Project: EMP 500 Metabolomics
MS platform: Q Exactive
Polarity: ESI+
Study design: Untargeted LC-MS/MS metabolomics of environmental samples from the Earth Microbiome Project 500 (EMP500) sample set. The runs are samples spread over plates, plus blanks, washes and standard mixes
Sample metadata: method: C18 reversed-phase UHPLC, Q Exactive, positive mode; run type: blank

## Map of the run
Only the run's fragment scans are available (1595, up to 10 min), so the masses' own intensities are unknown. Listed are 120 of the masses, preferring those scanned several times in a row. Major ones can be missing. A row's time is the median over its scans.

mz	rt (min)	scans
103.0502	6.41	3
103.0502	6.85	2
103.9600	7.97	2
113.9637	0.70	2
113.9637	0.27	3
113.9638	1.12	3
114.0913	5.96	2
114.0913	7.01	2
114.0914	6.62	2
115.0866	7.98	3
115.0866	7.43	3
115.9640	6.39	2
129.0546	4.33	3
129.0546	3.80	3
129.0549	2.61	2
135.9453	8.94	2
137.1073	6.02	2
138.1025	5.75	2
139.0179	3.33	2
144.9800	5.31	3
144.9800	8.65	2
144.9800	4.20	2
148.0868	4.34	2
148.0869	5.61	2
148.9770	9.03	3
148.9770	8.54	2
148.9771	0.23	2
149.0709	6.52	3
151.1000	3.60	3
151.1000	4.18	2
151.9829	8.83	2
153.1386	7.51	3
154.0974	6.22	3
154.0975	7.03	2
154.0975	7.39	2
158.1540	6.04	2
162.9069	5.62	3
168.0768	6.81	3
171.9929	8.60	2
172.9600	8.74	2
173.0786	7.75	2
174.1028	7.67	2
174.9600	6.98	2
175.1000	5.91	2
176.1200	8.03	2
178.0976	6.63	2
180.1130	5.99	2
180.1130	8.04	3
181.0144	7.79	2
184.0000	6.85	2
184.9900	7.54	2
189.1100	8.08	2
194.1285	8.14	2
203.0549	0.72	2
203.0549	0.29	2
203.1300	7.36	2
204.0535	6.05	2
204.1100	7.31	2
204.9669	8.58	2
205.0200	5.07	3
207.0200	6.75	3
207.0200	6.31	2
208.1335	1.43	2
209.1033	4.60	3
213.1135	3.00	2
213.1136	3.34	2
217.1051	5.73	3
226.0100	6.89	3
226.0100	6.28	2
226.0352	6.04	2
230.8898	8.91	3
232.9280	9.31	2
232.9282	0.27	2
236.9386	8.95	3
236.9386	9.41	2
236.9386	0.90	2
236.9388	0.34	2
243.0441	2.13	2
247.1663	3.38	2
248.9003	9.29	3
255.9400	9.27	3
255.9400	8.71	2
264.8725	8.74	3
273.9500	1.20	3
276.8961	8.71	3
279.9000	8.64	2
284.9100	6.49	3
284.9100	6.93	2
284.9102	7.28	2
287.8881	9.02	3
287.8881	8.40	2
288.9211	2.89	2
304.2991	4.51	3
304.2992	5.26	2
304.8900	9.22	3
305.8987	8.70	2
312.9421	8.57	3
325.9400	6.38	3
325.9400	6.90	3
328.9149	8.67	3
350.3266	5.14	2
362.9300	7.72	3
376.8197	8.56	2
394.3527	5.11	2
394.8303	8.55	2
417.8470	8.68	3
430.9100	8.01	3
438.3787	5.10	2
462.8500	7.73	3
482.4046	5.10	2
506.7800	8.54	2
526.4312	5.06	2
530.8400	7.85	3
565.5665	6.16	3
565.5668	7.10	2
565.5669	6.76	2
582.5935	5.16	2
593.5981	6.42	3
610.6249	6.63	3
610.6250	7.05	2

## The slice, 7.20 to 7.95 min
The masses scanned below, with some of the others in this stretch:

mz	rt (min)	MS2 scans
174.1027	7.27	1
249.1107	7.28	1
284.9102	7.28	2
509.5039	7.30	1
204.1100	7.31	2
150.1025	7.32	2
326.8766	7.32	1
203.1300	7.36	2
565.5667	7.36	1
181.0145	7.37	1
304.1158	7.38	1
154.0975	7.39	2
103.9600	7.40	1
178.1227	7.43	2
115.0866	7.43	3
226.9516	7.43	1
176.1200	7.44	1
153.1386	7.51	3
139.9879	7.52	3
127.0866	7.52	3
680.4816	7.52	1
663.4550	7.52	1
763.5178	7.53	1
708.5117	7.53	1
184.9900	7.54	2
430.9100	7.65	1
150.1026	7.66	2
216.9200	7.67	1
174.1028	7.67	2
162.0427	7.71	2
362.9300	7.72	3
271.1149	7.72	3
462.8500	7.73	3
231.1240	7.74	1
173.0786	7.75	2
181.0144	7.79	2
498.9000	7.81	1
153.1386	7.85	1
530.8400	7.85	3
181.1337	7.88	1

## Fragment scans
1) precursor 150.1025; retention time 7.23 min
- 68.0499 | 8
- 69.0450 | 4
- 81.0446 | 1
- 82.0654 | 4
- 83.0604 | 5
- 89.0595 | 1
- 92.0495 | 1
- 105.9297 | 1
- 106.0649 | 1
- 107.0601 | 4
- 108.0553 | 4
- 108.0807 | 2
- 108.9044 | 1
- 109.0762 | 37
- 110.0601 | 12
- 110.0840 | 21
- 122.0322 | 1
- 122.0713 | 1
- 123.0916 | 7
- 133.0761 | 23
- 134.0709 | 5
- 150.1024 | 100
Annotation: Assigned product ions: 134.0709 C7H8N3+, 133.0761 C8H9N2+, 123.0916 C7H11N2+, 109.0762 C6H9N2+, 83.0604 C4H7N2+, 68.0499 C4H6N+. The ion is C8H12N3+.

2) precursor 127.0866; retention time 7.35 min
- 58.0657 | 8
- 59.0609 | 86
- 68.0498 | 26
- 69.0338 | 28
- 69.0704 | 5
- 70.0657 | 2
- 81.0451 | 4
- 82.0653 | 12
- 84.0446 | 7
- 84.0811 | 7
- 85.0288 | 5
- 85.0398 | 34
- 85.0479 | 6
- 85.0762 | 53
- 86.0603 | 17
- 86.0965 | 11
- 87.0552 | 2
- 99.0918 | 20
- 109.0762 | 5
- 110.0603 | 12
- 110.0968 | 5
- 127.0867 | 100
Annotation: Fragment formulas: 85.0762 C4H9N2+, 85.0398 C3H5N2O+, 59.0609 C2H7N2+. The ion is C6H11N2O+.

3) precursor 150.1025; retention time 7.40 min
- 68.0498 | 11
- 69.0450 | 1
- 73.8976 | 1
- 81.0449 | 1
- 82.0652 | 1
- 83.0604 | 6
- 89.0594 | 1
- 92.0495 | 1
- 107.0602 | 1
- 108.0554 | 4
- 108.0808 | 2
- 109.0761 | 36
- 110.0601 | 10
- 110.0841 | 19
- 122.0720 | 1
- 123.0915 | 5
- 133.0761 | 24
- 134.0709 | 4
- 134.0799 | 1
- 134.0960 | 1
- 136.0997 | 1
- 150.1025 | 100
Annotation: The ion is C8H12N3+.

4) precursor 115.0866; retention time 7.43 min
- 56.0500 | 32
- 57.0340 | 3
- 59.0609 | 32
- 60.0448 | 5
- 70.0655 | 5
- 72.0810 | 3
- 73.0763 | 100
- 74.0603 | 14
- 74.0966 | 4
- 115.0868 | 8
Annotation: Likely formula C5H10N2O ([M+H]+, ion C5H11N2O+).
Ranked candidates for C5H10N2O [M+H]+: N-(1-aminopropylidene)acetamide, CCC(N)=NC(C)=O, p=11%; N-ethanimidoyl-N-methylacetamide, CC(=N)N(C)C(C)=O, p=5%; not listed, p=84%

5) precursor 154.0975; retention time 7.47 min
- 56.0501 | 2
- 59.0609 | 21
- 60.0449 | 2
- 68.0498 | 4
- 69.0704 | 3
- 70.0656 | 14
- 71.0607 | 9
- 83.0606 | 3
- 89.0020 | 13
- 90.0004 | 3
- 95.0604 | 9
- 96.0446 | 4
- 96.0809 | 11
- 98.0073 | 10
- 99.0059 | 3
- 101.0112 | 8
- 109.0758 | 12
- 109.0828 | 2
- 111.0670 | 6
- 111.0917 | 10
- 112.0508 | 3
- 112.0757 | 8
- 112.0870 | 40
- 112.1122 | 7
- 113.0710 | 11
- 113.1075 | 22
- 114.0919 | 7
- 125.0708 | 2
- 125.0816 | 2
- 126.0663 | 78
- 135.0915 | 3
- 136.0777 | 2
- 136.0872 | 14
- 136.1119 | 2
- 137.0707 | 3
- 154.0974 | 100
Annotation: Assigned ions: 126.0663 C5H8N3O+, 112.0870 C5H10N3+, 59.0609 C2H7N2+. The ion is C7H12N3O+.

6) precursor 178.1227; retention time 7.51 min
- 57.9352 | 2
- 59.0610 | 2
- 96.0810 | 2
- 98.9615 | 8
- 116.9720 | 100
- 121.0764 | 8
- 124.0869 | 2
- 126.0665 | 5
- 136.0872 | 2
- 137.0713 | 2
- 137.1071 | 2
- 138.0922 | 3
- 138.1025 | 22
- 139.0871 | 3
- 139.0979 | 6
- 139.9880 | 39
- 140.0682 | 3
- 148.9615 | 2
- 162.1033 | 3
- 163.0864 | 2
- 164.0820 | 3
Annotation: Best ion formula, uncertain: C11H16NO+. A better scan would help confirm this. Some main peaks are unassigned, so the spectrum may be mixed.

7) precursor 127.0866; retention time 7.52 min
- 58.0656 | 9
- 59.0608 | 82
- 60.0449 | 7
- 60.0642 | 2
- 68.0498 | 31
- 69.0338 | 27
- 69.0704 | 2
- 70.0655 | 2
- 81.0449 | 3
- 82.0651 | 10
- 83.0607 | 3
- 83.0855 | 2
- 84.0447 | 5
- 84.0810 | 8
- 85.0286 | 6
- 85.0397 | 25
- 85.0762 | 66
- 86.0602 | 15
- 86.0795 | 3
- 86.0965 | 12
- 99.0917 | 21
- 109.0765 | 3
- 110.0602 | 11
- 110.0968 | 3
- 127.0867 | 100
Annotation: Assigned product ions: 85.0762 C4H9N2+, 69.0338 C4H5O+, 68.0498 C4H6N+, 59.0608 C2H7N2+. Likely formula C6H10N2O ([M+H]+, ion C6H11N2O+).
Ranked candidates for C6H10N2O [M+H]+: 2,4-dimethyl-4,5-dihydro-1H-pyrimidin-6-one, CC1=NC(C)CC(=O)N1, p=45%; 2-methyl-1,4,5,6-tetrahydro-1,3-diazepin-7-one, CC1=NCCCC(=O)N1, p=6%; not listed, p=49%

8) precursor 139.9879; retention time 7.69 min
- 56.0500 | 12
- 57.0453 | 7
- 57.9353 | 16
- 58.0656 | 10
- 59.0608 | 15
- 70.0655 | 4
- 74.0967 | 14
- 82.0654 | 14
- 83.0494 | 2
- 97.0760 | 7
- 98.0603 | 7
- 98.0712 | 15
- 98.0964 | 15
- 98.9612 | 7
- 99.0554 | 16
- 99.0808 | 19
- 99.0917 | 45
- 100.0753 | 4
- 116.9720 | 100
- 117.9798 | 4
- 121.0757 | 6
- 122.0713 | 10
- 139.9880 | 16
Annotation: Not annotated.

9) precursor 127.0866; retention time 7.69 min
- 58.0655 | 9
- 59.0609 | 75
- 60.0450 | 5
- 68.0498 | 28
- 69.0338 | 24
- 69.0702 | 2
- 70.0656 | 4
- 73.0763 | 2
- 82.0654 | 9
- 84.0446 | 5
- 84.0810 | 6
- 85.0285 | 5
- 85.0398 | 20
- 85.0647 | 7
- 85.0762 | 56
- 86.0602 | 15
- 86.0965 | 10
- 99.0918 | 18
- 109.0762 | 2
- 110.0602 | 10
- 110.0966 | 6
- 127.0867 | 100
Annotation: Likely formula C6H10N2O ([M+H]+, ion C6H11N2O+).
Ranked candidates for C6H10N2O [M+H]+: 2,4-dimethyl-4,5-dihydro-1H-pyrimidin-6-one, CC1=NC(C)CC(=O)N1, p=45%; 2-methyl-1,4,5,6-tetrahydro-1,3-diazepin-7-one, CC1=NCCCC(=O)N1, p=6%; not listed, p=49%

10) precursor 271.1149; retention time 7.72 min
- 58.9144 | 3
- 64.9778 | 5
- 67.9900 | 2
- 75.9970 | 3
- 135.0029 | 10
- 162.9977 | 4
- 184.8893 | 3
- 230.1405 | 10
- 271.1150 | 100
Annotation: Reads as inorganic or metal-containing ion. A better scan would help confirm this.

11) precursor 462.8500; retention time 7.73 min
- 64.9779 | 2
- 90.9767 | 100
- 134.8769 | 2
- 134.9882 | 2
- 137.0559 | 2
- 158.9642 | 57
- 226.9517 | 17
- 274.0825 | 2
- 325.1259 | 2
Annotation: Reads as salt cluster ion (C4H8O10Cl2Na6K+).

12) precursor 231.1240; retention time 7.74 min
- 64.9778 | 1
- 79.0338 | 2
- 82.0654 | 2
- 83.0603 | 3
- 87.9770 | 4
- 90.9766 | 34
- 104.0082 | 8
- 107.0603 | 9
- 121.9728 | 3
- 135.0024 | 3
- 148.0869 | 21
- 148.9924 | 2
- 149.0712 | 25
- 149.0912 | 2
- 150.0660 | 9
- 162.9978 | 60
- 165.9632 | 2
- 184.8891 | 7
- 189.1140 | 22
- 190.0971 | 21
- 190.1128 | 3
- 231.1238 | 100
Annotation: The ion is C12H15N4O+. A better scan would help confirm this.

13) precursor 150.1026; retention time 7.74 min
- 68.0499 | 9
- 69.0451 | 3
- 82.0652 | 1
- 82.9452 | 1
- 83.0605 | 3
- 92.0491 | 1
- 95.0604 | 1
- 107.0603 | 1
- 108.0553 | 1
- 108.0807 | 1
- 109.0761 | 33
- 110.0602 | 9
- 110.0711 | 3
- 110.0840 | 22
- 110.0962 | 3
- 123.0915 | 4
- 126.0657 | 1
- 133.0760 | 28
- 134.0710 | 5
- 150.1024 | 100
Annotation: The ion is C8H12N3+.

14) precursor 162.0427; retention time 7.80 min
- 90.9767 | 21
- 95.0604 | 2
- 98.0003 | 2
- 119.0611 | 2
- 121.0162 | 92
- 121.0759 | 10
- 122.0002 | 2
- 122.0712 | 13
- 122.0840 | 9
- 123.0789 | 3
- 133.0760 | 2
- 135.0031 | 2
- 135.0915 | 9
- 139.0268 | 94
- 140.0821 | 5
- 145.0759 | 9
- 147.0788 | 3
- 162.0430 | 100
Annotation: No confident match or formula.

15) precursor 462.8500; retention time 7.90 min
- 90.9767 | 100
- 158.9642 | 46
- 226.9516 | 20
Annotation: Reads as salt cluster ion (C4H8O10Cl2Na6K+).

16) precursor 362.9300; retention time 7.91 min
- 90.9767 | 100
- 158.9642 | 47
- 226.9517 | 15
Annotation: Reads as salt cluster ion.

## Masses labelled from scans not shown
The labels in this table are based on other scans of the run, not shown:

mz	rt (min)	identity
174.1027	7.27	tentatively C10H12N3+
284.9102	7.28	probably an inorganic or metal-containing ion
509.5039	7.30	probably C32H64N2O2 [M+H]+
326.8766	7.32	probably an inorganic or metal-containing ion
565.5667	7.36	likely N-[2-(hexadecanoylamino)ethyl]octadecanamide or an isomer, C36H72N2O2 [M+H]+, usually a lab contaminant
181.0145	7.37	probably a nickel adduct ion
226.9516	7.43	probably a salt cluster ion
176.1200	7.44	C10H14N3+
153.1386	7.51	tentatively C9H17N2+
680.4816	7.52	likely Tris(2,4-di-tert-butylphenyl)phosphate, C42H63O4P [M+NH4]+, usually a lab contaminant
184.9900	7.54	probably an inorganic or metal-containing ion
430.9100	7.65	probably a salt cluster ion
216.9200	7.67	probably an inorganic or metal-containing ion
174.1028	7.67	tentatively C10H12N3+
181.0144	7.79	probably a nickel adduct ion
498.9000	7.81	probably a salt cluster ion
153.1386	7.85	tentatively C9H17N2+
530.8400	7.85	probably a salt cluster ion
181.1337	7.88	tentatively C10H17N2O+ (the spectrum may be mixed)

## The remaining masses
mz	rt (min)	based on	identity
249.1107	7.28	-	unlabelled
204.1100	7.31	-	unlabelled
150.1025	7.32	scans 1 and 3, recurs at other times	C8H12N3+ (perhaps background, or a peak's tail)
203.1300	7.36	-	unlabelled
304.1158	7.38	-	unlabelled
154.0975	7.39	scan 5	C7H12N3O+
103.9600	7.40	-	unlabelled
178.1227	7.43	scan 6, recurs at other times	tentatively C11H16NO+ (the spectrum may be mixed) (perhaps background, or a peak's tail)
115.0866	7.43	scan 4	probably C5H10N2O [M+H]+
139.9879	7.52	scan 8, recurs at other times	unlabelled (perhaps background, or a peak's tail)
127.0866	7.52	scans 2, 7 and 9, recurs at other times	probably C6H10N2O [M+H]+ (perhaps background, or a peak's tail)
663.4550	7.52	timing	probably [M+H]+ of the molecule that gives 680.4816 (likely Tris(2,4-di-tert-butylphenyl)phosphate), usually a lab contaminant
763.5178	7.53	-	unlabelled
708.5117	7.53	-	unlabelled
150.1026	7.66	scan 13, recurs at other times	C8H12N3+ (perhaps background, or a peak's tail)
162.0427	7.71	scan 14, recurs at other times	unlabelled (perhaps background, or a peak's tail)
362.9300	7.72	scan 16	probably a salt cluster ion
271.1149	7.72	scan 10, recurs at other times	probably an inorganic or metal-containing ion (perhaps background, or a peak's tail)
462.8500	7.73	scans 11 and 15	probably a salt cluster ion
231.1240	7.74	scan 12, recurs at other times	probably C12H15N4O+ (perhaps background, or a peak's tail)
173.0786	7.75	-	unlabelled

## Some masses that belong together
- At 7.52 min, 2 masses probably come from one molecule, likely Tris(2,4-di-tert-butylphenyl)phosphate (C42H63O4P), usually a lab contaminant: 680.4816 [M+NH4]+ and 663.4550 [M+H]+.